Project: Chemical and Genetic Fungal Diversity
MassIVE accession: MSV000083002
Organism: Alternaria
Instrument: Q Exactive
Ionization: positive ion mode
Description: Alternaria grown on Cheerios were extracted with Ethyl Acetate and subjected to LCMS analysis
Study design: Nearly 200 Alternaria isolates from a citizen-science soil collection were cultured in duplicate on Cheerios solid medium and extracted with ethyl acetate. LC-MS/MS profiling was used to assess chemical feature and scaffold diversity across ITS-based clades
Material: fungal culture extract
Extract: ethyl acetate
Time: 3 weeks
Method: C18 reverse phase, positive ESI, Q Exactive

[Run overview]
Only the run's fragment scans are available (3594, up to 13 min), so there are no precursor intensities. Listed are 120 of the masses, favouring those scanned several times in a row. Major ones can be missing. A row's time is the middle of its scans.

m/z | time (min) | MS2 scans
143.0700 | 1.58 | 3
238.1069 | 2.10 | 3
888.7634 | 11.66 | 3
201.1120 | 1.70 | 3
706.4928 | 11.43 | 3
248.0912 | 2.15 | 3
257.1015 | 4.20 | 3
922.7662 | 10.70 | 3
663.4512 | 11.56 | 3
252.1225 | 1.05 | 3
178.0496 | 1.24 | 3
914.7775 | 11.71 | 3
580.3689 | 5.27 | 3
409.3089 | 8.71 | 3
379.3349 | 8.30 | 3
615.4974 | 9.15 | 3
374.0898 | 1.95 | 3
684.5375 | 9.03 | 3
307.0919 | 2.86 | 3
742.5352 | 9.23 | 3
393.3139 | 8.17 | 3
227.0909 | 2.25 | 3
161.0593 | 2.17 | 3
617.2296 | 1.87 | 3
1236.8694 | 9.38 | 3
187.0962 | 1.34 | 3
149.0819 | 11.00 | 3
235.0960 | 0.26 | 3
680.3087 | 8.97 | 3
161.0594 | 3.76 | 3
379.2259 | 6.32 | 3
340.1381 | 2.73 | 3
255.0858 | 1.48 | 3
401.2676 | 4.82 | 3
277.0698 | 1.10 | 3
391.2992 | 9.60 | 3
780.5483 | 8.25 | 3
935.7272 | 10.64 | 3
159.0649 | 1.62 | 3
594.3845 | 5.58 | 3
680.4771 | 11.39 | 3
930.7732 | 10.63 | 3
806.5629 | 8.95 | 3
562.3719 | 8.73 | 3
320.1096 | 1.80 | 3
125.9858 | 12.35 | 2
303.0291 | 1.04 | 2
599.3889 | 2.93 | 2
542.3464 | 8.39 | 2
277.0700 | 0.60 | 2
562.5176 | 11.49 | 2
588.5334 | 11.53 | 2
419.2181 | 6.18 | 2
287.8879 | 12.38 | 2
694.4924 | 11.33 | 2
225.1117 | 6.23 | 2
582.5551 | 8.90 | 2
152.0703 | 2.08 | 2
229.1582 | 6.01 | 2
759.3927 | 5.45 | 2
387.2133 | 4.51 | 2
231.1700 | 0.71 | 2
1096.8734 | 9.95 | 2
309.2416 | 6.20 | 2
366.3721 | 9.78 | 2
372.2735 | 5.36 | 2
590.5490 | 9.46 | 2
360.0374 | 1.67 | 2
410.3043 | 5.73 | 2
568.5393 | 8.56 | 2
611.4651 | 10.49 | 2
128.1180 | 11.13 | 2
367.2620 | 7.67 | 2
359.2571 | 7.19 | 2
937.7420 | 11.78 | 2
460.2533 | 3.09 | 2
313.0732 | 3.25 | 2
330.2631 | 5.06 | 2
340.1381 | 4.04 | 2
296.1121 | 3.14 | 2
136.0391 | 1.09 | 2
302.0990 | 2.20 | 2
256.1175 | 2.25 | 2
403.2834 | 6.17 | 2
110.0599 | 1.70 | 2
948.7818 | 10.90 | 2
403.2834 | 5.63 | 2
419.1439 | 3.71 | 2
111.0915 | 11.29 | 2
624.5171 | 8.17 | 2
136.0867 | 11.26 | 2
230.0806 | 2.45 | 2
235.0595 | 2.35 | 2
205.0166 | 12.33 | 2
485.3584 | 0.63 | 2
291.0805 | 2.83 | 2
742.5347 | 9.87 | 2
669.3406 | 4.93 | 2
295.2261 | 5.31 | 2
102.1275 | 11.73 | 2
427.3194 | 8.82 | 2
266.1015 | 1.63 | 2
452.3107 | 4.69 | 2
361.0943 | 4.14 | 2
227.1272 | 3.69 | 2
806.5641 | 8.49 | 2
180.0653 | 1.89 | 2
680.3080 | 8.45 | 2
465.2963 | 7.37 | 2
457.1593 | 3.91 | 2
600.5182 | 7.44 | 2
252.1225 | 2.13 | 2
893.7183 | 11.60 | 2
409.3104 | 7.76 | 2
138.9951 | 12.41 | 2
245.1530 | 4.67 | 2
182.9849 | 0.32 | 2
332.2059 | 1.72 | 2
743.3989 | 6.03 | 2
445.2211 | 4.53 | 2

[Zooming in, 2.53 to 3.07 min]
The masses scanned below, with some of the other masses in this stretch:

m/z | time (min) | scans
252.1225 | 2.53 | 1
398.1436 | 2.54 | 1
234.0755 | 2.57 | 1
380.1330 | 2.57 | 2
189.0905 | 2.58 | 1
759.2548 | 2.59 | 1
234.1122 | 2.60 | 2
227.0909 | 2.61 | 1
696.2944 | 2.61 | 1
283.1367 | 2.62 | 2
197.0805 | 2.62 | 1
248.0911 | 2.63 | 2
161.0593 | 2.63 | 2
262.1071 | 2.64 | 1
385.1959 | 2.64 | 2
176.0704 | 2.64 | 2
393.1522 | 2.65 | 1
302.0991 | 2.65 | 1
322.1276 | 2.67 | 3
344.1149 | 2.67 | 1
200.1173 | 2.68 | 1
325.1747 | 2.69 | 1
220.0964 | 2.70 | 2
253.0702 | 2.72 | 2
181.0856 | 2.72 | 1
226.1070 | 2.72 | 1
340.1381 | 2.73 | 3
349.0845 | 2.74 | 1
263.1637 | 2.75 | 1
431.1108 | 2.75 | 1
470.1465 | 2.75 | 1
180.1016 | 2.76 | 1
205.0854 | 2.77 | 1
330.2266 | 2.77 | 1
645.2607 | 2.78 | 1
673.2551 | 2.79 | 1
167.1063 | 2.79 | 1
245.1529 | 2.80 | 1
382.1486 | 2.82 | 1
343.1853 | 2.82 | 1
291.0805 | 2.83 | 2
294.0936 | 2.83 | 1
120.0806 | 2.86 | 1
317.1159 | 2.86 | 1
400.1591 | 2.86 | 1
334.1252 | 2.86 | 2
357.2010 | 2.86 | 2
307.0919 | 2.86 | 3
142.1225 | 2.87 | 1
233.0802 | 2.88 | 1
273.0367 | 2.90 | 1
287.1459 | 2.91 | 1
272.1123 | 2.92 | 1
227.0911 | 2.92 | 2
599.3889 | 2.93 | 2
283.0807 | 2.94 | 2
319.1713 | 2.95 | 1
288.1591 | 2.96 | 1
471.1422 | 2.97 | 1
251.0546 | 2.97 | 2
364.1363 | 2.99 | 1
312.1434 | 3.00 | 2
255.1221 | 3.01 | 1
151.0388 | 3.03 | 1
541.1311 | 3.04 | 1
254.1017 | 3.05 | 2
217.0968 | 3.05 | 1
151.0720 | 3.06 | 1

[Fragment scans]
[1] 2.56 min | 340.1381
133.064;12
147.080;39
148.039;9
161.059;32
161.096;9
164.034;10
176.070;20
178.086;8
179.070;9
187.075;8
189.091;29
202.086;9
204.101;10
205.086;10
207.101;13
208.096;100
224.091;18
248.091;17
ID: Likely formula C16H21NO7 ([M+H]+, ion C16H22NO7+).
Peak formulas, by exact mass: 133.064 C9H9O+; 147.080 C10H11O+ (C6H11NO6 lost); 148.039 C8H6NO2+ (C8H16O5 lost); 161.059 C10H9O2+ (C6H13NO5 lost); 161.096 C11H13O+ (C5H9NO6 lost); 164.034 C8H6NO3+ (C8H16O4 lost); 176.070 C10H10NO2+ (C6H12O5 lost); 178.086 C10H12NO2+ (C6H10O5 lost); 179.070 C10H11O3+ (C6H11NO4 lost); 187.075 C12H11O2+ (C4H11NO5 lost); 189.091 C12H13O2+ (C4H9NO5 lost); 202.086 C12H12NO2+ (C4H10O5 lost); 204.101 C12H14NO2+ (C4H8O5 lost); 205.086 C12H13O3+ (C4H9NO4 lost); 207.101 C12H15O3+ (C4H7NO4 lost); 208.096 C11H14NO3+ (C5H8O4 lost); 224.091 C11H14NO4+ (C5H8O3 lost); 248.091 C13H14NO4+ (C3H8O3 lost)

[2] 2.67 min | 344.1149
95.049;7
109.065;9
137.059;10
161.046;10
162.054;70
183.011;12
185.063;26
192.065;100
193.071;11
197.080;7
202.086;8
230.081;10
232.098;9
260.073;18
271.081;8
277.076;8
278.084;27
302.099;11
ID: Formula candidates: C15H22NO6S+ 0.86. The first would be C15H21NO6S as [M+H]+. If C15H22NO6S+: fragments: 278.084 C14H16NO3S+, 260.073 C14H14NO2S+, 230.081 C13H12NO3+, 202.086 C12H12NO2+, 197.080 C10H13O4+, 192.065 C10H10NO3+, 185.063 C9H13O2S+, 183.011 C8H7O3S+, 162.054 C9H8NO2+, 137.059 C8H9O2+, 109.065 C7H9O+, 95.049 C6H7O+. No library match.

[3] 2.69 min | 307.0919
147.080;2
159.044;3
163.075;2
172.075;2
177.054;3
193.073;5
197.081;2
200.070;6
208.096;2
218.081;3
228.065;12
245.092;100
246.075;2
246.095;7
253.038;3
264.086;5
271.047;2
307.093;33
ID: Formula candidates: C14H15N2O6+ 0.81. The first would be C14H14N2O6 as [M+H]+. If C14H15N2O6+: assigned ions: 264.086 C13H14NO5+, 245.092 C13H13N2O3+, 228.065 C13H10NO3+, 200.070 C12H10NO2+. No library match.

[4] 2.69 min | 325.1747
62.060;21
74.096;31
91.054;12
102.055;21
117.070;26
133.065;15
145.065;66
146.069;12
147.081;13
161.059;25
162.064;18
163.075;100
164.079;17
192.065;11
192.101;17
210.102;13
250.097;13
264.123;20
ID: Ion formula probably C16H25N2O5+. A better scan would help confirm this.
Peak formulas, by exact mass: 62.060 C2H8NO+; 74.096 C4H12N+; 91.054 C7H7+; 102.055 C4H8NO2+; 117.070 C9H9+; 133.065 C9H9O+ (C7H16N2O4 lost); 145.065 C10H9O+ (C6H16N2O4 lost); 147.081 C10H11O+ (C6H14N2O4 lost); 161.059 C10H9O2+ (C6H16N2O3 lost); 163.075 C10H11O2+ (C6H14N2O3 lost); 192.065 C10H10NO3+ (C6H15NO2 lost); 192.101 C11H14NO2+ (C5H11NO3 lost); 264.123 C14H18NO4+ (C2H7NO lost)

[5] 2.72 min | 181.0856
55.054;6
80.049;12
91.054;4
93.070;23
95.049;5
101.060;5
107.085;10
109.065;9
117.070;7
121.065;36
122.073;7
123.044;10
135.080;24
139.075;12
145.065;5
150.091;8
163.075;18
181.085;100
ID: The ion is C10H13O3+.
Peak formulas, by exact mass: 55.054 C4H7+ (C6H6O3 lost); 91.054 C7H7+ (C3H6O3 lost); 93.070 C7H9+ (C3H4O3 lost); 95.049 C6H7O+ (C4H6O2 lost); 101.060 C5H9O2+ (C5H4O lost); 107.085 C8H11+ (C2H2O3 lost); 109.065 C7H9O+ (C3H4O2 lost); 117.070 C9H9+ (CH2O2 + H2O lost); 121.065 C8H9O+ (C2H4O2 lost); 122.073 C8H10O+•; 123.044 C7H7O2+ (C3H6O lost); 135.080 C9H11O+ (CH2O2 lost); 139.075 C8H11O2+ (C2H2O lost); 145.065 C10H9O+ (2 H2O lost); 163.075 C10H11O2+ (H2O lost); 181.085 C10H13O3+ precursor

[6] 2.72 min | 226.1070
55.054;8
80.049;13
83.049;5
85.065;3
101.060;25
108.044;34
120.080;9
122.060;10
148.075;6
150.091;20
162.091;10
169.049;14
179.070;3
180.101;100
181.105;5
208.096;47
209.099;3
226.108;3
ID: Likely formula C11H15NO4 ([M+H]+, ion C11H16NO4+).
Peak formulas, by exact mass: 55.054 C4H7+ (C7H9NO4 lost); 80.049 C5H6N+ (C6H10O4 lost); 83.049 C5H7O+ (C6H9NO3 lost); 101.060 C5H9O2+ (C6H7NO2 lost); 108.044 C6H6NO+ (C5H10O3 lost); 120.080 C8H10N+ (C3H6O4 lost); 122.060 C7H8NO+ (C4H8O3 lost); 148.075 C9H10NO+ (C2H6O3 lost); 150.091 C9H12NO+ (C2H4O3 lost); 162.091 C10H12NO+ (CH2O2 + H2O lost); 169.049 C8H9O4+ (C3H7N lost); 180.101 C10H14NO2+ (CH2O2 lost); 208.096 C11H14NO3+ (H2O lost); 226.108 C11H16NO4+ precursor
Candidates for C11H15NO4 [M+H]+, with the chance of each: 5-[2-formyl-5-(hydroxymethyl)pyrrol-1-yl]pentanoic acid, O=Cc1ccc(CO)n1CCCCC(=O)O (in silico) (0.11); other (0.89)

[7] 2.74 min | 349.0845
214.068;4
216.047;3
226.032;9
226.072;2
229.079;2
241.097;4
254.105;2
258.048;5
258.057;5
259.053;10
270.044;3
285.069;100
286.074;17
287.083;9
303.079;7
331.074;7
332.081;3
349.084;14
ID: Likely formula C16H16N2O5S ([M+H]+, ion C16H17N2O5S+).
Peak formulas, by exact mass: 226.032 C13H8NOS+ (C3H9NO4 lost); 259.053 C13H11N2O2S+ (C3H6O3 lost); 285.069 C15H13N2O2S+ (CH2O2 + H2O lost); 303.079 C15H15N2O3S+ (CH2O2 lost); 331.074 C16H15N2O4S+ (H2O lost); 349.084 C16H17N2O5S+ precursor

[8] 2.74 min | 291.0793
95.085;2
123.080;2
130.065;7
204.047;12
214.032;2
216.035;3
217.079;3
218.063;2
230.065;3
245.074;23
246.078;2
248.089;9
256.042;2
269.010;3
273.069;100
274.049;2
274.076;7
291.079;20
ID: The ion is C14H15N2O3S+.
Peak formulas, by exact mass: 130.065 C9H8N+ (C5H7NO3S lost); 204.047 C11H10NOS+ (C3H5NO2 lost); 245.074 C13H13N2OS+ (CH2O2 lost); 273.069 C14H13N2O2S+ (H2O lost); 291.079 C14H15N2O3S+ precursor

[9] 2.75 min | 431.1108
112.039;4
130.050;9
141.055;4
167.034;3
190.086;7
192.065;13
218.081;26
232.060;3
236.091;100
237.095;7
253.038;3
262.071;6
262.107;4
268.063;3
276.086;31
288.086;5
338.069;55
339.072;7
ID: Formula candidates: C17H23N2O9S+ 0.72. The first would be C17H22N2O9S as [M+H]+. If C17H23N2O9S+: fragment formulas: 338.069 C15H16NO6S+, 288.086 C15H14NO5+, 276.086 C14H14NO5+, 262.107 C14H16NO4+, 262.071 C13H12NO5+, 236.091 C12H14NO4+, 218.081 C12H12NO3+, 192.065 C10H10NO3+, 190.086 C11H12NO2+, 130.050 C5H8NO3+. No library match.

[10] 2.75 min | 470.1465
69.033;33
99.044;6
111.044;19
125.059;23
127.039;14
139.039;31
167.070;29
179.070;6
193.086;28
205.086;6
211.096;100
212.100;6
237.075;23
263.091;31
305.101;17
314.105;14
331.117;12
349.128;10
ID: Formula candidates: C21H28NO9S+ 0.85; C24H25ClN3O5+ 0.12. If C21H28NO9S+: fragment formulas: 349.128 C18H21O7+, 331.117 C18H19O6+, 314.105 C14H20NO5S+, 305.101 C16H17O6+, 263.091 C14H15O5+, 237.075 C12H13O5+, 211.096 C11H15O4+, 205.086 C12H13O3+, 193.086 C11H13O3+, 179.070 C10H11O3+, 167.070 C9H11O3+, 139.039 C7H7O3+, 127.039 C6H7O3+, 125.059 C7H9O2+, 111.044 C6H7O2+, 99.044 C5H7O2+, 69.033 C4H5O+. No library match.

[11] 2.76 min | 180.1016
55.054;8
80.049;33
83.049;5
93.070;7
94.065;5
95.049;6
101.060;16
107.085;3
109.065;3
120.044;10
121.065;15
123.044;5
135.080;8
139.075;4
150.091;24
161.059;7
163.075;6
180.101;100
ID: The ion is C10H14NO2+.
Peak formulas, by exact mass: 55.054 C4H7+ (C6H7NO2 lost); 80.049 C5H6N+ (C5H8O2 lost); 83.049 C5H7O+ (C5H7NO lost); 93.070 C7H9+ (C3H5NO2 lost); 94.065 C6H8N+ (C4H6O2 lost); 95.049 C6H7O+ (C4H7NO lost); 101.060 C5H9O2+ (C5H5N lost); 107.085 C8H11+ (C2H3NO2 lost); 109.065 C7H9O+ (C3H5NO lost); 120.044 C7H6NO+ (C3H8O lost); 121.065 C8H9O+ (C2H5NO lost); 123.044 C7H7O2+ (C3H7N lost); 135.080 C9H11O+ (CH3NO lost); 139.075 C8H11O2+ (C2H3N lost); 150.091 C9H12NO+ (CH2O lost); 163.075 C10H11O2+ (NH3 lost); 180.101 C10H14NO2+ precursor

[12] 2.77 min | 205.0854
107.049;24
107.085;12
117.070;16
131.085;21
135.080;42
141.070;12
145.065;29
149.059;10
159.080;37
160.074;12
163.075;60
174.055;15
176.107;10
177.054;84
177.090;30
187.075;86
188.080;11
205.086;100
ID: The ion is C12H13O3+.
Peak formulas, by exact mass: 107.049 C7H7O+ (C5H6O2 lost); 107.085 C8H11+ (C4H2O3 lost); 117.070 C9H9+ (C3H4O3 lost); 131.085 C10H11+ (C2H2O3 lost); 135.080 C9H11O+ (C3H2O2 lost); 141.070 C11H9+ (CH2O2 + H2O lost); 145.065 C10H9O+ (C2H4O2 lost); 149.059 C9H9O2+ (C3H4O lost); 159.080 C11H11O+ (CH2O2 lost); 163.075 C10H11O2+ (C2H2O lost); 177.054 C10H9O3+ (C2H4 lost); 177.090 C11H13O2+ (CO lost); 187.075 C12H11O2+ (H2O lost); 205.086 C12H13O3+ precursor

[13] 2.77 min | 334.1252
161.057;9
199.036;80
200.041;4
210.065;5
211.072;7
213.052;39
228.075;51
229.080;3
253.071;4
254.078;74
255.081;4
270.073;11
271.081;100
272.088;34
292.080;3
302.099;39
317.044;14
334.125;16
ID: [M+Na]+ of C15H21NO6, probably Spirostaphylotrichin X, CCC=C1C=CC(=O)C(O)C12C(=O)N(OC)C(C)(OC)C2O.
Peak formulas, by exact mass: 161.057 C8H10NaO2+ (C7H11NO4 lost); 199.036 C10H8NaO3+ (C5H13NO3 lost); 211.072 C12H12NaO2+ (C3H9NO4 lost); 213.052 C11H10NaO3+ (C4H11NO3 lost); 228.075 C12H13NaO3+•; 272.088 C13H15NNaO4+ (C2H6O2 lost); 302.099 C14H17NNaO5+ (CH4O lost); 334.125 C15H21NNaO6+ precursor
Candidates for C15H21NO6 [M+Na]+, with the chance of each: Spirostaphylotrichin X, CCC=C1C=CC(=O)C(O)C12C(=O)N(OC)C(C)(OC)C2O (0.71); other (0.29)

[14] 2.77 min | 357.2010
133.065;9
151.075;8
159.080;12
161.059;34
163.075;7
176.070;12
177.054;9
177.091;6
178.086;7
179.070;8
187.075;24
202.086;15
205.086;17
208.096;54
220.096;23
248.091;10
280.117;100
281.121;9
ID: Ion formula probably C17H29N2O6+.
Peak formulas, by exact mass: 133.065 C9H9O+; 151.075 C9H11O2+; 159.080 C11H11O+; 161.059 C10H9O2+; 163.075 C10H11O2+ (C7H18N2O4 lost); 176.070 C10H10NO2+; 177.054 C10H9O3+; 177.091 C11H13O2+ (C6H16N2O4 lost); 178.086 C10H12NO2+ (C7H17NO4 lost); 179.070 C10H11O3+ (C7H18N2O3 lost); 187.075 C12H11O2+; 208.096 C11H14NO3+ (C6H15NO3 lost); 280.117 C14H18NO5+

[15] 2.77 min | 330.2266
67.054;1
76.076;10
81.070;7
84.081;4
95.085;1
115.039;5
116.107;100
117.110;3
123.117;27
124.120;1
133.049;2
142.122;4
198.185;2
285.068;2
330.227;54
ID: Likely formula C17H31NO5 ([M+H]+, ion C17H32NO5+). Likely class: Fatty Acyls.
Peak formulas, by exact mass: 76.076 C3H10NO+; 81.070 C6H9+; 84.081 C5H10N+; 115.039 C5H7O3+; 116.107 C6H14NO+; 123.117 C9H15+; 330.227 C17H32NO5+ precursor
Candidates for C17H31NO5 [M+H]+, with the chance of each: COCCN1C(C)(C)CC(OC(=O)CCCC(=O)O)CC1(C)C (in silico) (0.09); COCCN1C(C)(C)CC(OC(=O)CCC(=O)OC)CC1(C)C (in silico) (0.06); other (0.85)

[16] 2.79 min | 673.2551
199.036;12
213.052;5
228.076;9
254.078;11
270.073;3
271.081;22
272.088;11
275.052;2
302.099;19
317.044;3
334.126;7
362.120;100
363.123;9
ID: Formula candidates: C38H42O9P+ 0.09. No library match.

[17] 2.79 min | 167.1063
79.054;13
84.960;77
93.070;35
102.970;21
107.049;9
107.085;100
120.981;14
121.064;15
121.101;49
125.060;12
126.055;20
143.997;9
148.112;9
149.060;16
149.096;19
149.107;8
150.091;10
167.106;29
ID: The ion is C10H15O2+.
Peak formulas, by exact mass: 79.054 C6H7+ (C4H8O2 lost); 93.070 C7H9+ (C3H6O2 lost); 107.049 C7H7O+ (C3H8O lost); 107.085 C8H11+ (C2H4O2 lost); 121.064 C8H9O+ (C2H6O lost); 121.101 C9H13+ (CH2O2 lost); 125.060 C7H9O2+ (C3H6 lost); 149.096 C10H13O+ (H2O lost); 167.106 C10H15O2+ precursor

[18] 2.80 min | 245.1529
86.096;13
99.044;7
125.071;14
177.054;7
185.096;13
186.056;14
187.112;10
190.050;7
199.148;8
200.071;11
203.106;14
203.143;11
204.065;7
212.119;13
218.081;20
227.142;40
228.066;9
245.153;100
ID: Mass differences fit H2O to 227.142, C2H2O to 203.143, C3H6 to 203.106, CH2O2 to 199.148. Fragments with one fitting formula: 99.044 C5H7O2+, 86.096 C5H12N+. Commonly read as 86.096 (leucine or isoleucine immonium), though other structures fit. No confident formula. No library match.

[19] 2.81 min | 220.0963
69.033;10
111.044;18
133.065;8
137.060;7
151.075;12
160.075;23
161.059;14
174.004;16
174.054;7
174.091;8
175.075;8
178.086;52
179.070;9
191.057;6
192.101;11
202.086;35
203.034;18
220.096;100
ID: The ion is C12H14NO3+.
Peak formulas, by exact mass: 69.033 C4H5O+ (C8H9NO2 lost); 111.044 C6H7O2+ (C6H7NO lost); 133.065 C9H9O+ (C3H5NO2 lost); 137.060 C8H9O2+ (C4H5NO lost); 151.075 C9H11O2+ (C3H3NO lost); 160.075 C10H10NO+ (C2H4O2 lost); 161.059 C10H9O2+ (C2H5NO lost); 174.054 C10H8NO2+ (C2H6O lost); 174.091 C11H12NO+ (CH2O2 lost); 175.075 C11H11O2+ (CH3NO lost); 178.086 C10H12NO2+ (C2H2O lost); 179.070 C10H11O3+ (C2H3N lost); 191.057 C10H9NO3+•; 192.101 C11H14NO2+ (CO lost); 202.086 C12H12NO2+ (H2O lost); 220.096 C12H14NO3+ precursor

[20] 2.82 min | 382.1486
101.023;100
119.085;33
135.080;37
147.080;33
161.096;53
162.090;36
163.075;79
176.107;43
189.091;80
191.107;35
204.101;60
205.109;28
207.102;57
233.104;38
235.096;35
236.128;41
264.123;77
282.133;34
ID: Ion formula probably C18H24NO8+.
Peak formulas, by exact mass: 101.023 C4H5O3+; 119.085 C9H11+; 135.080 C9H11O+; 147.080 C10H11O+; 161.096 C11H13O+; 162.090 C10H12NO+; 163.075 C10H11O2+; 176.107 C11H14NO+; 189.091 C12H13O2+ (C6H11NO6 lost); 191.107 C12H15O2+ (C6H9NO6 lost); 204.101 C12H14NO2+ (C6H10O6 lost); 205.109 C12H15NO2+•; 207.102 C12H15O3+ (C6H9NO5 lost); 233.104 C13H15NO3+•; 235.096 C13H15O4+ (C5H9NO4 lost); 236.128 C13H18NO3+ (C5H6O5 lost); 264.123 C14H18NO4+ (C4H6O4 lost); 282.133 C14H20NO5+ (C4H4O3 lost)

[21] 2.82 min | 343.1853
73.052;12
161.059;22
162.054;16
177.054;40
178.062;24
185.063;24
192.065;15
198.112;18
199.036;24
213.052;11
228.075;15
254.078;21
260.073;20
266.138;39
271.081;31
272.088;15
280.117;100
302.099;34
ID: Probably not a sample metabolite as such: calcium adduct ion, CaC10H31N4O6+.

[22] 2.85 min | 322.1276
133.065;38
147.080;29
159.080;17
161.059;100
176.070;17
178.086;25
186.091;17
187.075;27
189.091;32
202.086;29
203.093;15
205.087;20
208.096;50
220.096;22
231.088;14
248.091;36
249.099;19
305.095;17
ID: The ion is C16H20NO6+.
Peak formulas, by exact mass: 133.065 C9H9O+ (C7H11NO5 lost); 147.080 C10H11O+ (C6H9NO5 lost); 159.080 C11H11O+ (C5H9NO5 lost); 161.059 C10H9O2+ (C6H11NO4 lost); 176.070 C10H10NO2+ (C6H10O4 lost); 178.086 C10H12NO2+ (C6H8O4 lost); 186.091 C12H12NO+ (C4H8O5 lost); 187.075 C12H11O2+ (C4H9NO4 lost); 189.091 C12H13O2+ (C4H7NO4 lost); 202.086 C12H12NO2+ (C4H8O4 lost); 203.093 C12H13NO2+•; 208.096 C11H14NO3+ (C5H6O3 lost); 220.096 C12H14NO3+ (C4H6O3 lost); 231.088 C13H13NO3+•; 248.091 C13H14NO4+ (C3H6O2 lost); 249.099 C13H15NO4+•

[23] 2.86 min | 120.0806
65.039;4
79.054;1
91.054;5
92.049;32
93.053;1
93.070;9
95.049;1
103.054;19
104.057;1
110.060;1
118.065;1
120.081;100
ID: The ion is C8H10N+.
Peak formulas, by exact mass: 65.039 C5H5+ (C3H5N lost); 91.054 C7H7+ (CH3N lost); 92.049 C6H6N+ (C2H4 lost); 93.070 C7H9+ (HCN lost); 103.054 C8H7+ (NH3 lost); 120.081 C8H10N+ precursor

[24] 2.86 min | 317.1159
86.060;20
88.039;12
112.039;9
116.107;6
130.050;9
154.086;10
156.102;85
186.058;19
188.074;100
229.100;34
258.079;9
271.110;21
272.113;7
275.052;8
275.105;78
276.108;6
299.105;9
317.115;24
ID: Likely formula C13H20N2O5S ([M+H]+, ion C13H21N2O5S+).
Peak formulas, by exact mass: 86.060 C4H8NO+; 88.039 C3H6NO2+; 112.039 C5H6NO2+; 116.107 C6H14NO+; 130.050 C5H8NO3+ (C8H13NO2S lost); 154.086 C8H12NO2+ (C5H9NO3S lost); 156.102 C8H14NO2+ (C5H7NO3S lost); 186.058 C8H12NO2S+ (C5H9NO3 lost); 188.074 C8H14NO2S+ (C5H7NO3 lost); 229.100 C10H17N2O2S+ (C3H4O3 lost); 258.079 C11H16NO4S+ (C2H5NO lost); 271.110 C12H19N2O3S+ (CH2O2 lost); 275.105 C11H19N2O4S+ (C2H2O lost); 299.105 C13H19N2O4S+ (H2O lost); 317.115 C13H21N2O5S+ precursor

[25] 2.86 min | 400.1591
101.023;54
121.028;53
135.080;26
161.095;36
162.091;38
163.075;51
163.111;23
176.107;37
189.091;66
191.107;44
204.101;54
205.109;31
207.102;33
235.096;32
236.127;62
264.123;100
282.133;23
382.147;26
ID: The ion is C18H26NO9+.
Peak formulas, by exact mass: 101.023 C4H5O3+; 121.028 C7H5O2+; 135.080 C9H11O+; 161.095 C11H13O+; 162.091 C10H12NO+; 163.075 C10H11O2+; 163.111 C11H15O+; 176.107 C11H14NO+; 189.091 C12H13O2+; 191.107 C12H15O2+; 204.101 C12H14NO2+ (C6H12O7 lost); 205.109 C12H15NO2+•; 207.102 C12H15O3+ (C6H11NO6 lost); 235.096 C13H15O4+ (C5H11NO5 lost); 236.127 C13H18NO3+ (C5H8O6 lost); 264.123 C14H18NO4+ (C4H8O5 lost); 282.133 C14H20NO5+ (C4H6O4 lost)

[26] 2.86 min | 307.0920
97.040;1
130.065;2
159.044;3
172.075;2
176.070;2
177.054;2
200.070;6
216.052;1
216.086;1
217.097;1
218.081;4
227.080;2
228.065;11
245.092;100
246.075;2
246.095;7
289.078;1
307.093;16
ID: Ion formula probably C14H15N2O6+. A better scan would help confirm this.
Peak formulas, by exact mass: 200.070 C12H10NO2+ (C2H5NO4 lost); 218.081 C12H12NO3+ (C2H3NO3 lost); 228.065 C13H10NO3+ (CH5NO3 lost); 245.092 C13H13N2O3+ (CH2O3 lost); 307.093 C14H15N2O6+ precursor

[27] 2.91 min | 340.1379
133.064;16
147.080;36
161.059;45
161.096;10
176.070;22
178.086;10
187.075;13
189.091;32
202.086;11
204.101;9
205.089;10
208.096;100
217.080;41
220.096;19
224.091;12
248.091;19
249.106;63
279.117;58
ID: Likely formula C16H21NO7 ([M+H]+, ion C16H22NO7+).
Peak formulas, by exact mass: 133.064 C9H9O+; 147.080 C10H11O+ (C6H11NO6 lost); 161.059 C10H9O2+ (C6H13NO5 lost); 161.096 C11H13O+ (C5H9NO6 lost); 176.070 C10H10NO2+ (C6H12O5 lost); 178.086 C10H12NO2+ (C6H10O5 lost); 187.075 C12H11O2+ (C4H11NO5 lost); 189.091 C12H13O2+ (C4H9NO5 lost); 202.086 C12H12NO2+ (C4H10O5 lost); 204.101 C12H14NO2+ (C4H8O5 lost); 205.089 C15H11N+•; 208.096 C11H14NO3+ (C5H8O4 lost); 220.096 C12H14NO3+ (C4H8O4 lost); 224.091 C11H14NO4+ (C5H8O3 lost); 248.091 C13H14NO4+ (C3H8O3 lost)

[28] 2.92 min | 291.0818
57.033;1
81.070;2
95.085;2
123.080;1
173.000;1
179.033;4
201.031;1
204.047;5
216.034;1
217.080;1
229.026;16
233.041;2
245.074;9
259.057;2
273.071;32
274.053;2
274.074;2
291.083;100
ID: Mass differences fit H2O to 273.071. Fragments with one fitting formula: 95.085 C7H11+, 81.070 C6H9+. No confident formula. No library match.

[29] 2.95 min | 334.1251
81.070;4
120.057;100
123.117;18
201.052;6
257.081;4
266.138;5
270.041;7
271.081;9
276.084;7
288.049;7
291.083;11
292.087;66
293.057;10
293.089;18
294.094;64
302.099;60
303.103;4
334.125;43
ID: Likely formula C15H21NO6 ([M+Na]+, ion C15H21NNaO6+). A better scan would help confirm this.
Peak formulas, by exact mass: 81.070 C6H9+; 120.057 C8H8O+•; 123.117 C9H15+; 201.052 C10H10NaO3+ (C5H11NO3 lost); 257.081 C15H13O4+; 266.138 C14H20NO4+ (CHNaO2 lost); 276.084 C12H15NNaO5+ (C3H6O lost); 291.083 C13H16NaO6+ (C2H5N lost); 294.094 C12H17NNaO6+ (C3H4 lost); 302.099 C14H17NNaO5+ (CH4O lost); 334.125 C15H21NNaO6+ precursor
Candidates for C15H21NO6 [M+Na]+, with the chance of each: Spirostaphylotrichin X, CCC=C1C=CC(=O)C(O)C12C(=O)N(OC)C(C)(OC)C2O (0.23); COCOc1cc(O)c(C(=O)C=CN(C)C)c(OCOC)c1 (0.04); other (0.73)

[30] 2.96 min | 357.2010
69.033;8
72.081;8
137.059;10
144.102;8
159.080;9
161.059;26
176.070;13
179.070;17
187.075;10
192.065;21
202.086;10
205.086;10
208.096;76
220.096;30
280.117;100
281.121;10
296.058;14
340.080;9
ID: Ion formula probably C17H29N2O6+.
Peak formulas, by exact mass: 69.033 C4H5O+; 72.081 C4H10N+; 137.059 C8H9O2+; 144.102 C7H14NO2+; 159.080 C11H11O+; 161.059 C10H9O2+; 176.070 C10H10NO2+; 179.070 C10H11O3+ (C7H18N2O3 lost); 187.075 C12H11O2+; 192.065 C10H10NO3+; 208.096 C11H14NO3+ (C6H15NO3 lost); 280.117 C14H18NO5+

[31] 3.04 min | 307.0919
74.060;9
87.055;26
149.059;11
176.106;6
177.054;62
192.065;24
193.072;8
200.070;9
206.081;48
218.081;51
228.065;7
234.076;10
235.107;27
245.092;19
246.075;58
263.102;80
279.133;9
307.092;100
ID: Ion formula probably C14H15N2O6+.
Peak formulas, by exact mass: 74.060 C3H8NO+; 87.055 C3H7N2O+; 149.059 C9H9O2+ (C5H6N2O4 lost); 176.106 C11H14NO+ (C3HNO5 lost); 177.054 C10H9O3+ (C4H6N2O3 lost); 192.065 C10H10NO3+ (C4H5NO3 lost); 200.070 C12H10NO2+ (C2H5NO4 lost); 206.081 C11H12NO3+ (C3H3NO3 lost); 218.081 C12H12NO3+ (C2H3NO3 lost); 228.065 C13H10NO3+ (CH5NO3 lost); 234.076 C12H12NO4+ (C2H3NO2 lost); 235.107 C12H15N2O3+ (C2O3 lost); 245.092 C13H13N2O3+ (CH2O3 lost); 246.075 C13H12NO4+ (CH3NO2 lost); 263.102 C13H15N2O4+ (CO2 lost); 307.092 C14H15N2O6+ precursor

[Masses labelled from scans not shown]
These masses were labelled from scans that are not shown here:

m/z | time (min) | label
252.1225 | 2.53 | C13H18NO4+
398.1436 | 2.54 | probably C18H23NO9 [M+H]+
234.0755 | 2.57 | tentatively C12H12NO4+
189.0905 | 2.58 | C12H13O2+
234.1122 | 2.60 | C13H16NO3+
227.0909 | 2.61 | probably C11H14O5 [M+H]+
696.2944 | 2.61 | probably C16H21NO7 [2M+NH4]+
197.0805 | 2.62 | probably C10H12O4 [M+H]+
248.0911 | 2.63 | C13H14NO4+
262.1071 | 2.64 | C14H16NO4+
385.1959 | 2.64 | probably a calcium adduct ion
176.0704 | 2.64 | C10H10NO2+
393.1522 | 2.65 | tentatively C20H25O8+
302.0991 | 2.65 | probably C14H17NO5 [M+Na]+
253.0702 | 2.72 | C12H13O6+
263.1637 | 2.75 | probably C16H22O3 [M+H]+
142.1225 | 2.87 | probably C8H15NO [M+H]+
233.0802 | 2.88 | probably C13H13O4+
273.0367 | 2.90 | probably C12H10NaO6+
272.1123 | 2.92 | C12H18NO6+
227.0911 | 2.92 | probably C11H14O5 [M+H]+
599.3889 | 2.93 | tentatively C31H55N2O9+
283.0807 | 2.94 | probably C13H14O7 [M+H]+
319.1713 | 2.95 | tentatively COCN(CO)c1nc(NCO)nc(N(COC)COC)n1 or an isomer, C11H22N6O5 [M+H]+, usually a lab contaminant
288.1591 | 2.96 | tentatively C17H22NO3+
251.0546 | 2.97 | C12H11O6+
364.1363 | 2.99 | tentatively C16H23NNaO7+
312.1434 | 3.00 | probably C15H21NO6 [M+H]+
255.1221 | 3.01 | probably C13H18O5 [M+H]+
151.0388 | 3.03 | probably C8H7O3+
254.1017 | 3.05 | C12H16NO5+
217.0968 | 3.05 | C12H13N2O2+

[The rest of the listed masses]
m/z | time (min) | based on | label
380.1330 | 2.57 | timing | probably [M+H-H2O]+ of the molecule that gives 398.1436 (C18H23NO9)
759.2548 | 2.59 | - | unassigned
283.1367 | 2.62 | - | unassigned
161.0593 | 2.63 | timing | probably [M+H-2H2O]+ of the molecule that gives 197.0805 (C10H12O4)
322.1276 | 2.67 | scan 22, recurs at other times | C16H20NO6+ (perhaps background, or a peak's tail)
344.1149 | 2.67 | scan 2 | unassigned
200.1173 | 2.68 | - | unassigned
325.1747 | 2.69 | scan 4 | tentatively C16H25N2O5+
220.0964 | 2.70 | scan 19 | C12H14NO3+
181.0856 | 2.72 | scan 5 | C10H13O3+
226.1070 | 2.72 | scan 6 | probably C11H15NO4 [M+H]+
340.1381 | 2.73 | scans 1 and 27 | probably C16H21NO7 [M+H]+
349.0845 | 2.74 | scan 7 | probably C16H16N2O5S [M+H]+
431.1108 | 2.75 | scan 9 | unassigned
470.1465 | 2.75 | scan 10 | unassigned
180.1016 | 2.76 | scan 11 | C10H14NO2+
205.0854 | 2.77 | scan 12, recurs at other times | C12H13O3+ (perhaps background, or a peak's tail)
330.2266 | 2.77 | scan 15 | probably C17H31NO5 [M+H]+
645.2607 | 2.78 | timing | probably [2M+Na]+ of the molecule that gives 334.1252 (likely Spirostaphylotrichin X)
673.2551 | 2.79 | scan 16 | unassigned
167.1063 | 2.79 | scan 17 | C10H15O2+
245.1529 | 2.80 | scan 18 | unassigned
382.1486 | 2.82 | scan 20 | tentatively C18H24NO8+
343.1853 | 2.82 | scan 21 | probably a calcium adduct ion
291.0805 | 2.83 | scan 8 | C14H15N2O3S+
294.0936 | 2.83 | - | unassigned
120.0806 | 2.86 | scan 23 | C8H10N+
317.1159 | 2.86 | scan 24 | probably C13H20N2O5S [M+H]+
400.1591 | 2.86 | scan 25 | C18H26NO9+
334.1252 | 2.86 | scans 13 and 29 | likely Spirostaphylotrichin X, C15H21NO6 [M+Na]+
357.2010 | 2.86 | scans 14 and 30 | tentatively C17H29N2O6+
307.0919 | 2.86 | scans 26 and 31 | tentatively C14H15N2O6+
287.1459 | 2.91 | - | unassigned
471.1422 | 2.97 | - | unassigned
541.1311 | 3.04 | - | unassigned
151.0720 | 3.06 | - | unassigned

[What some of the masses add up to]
- At 2.54 min, 2 masses probably come from one molecule, C18H23NO9: 398.1436 [M+H]+ and 380.1330 [M+H-H2O]+.
- At 2.62 min, 2 masses probably come from one molecule, C10H12O4: 197.0805 [M+H]+ and 161.0593 [M+H-2H2O]+.
- At 2.86 min, 2 masses probably come from one molecule, likely Spirostaphylotrichin X (C15H21NO6): 334.1252 [M+Na]+ and 645.2607 [2M+Na]+.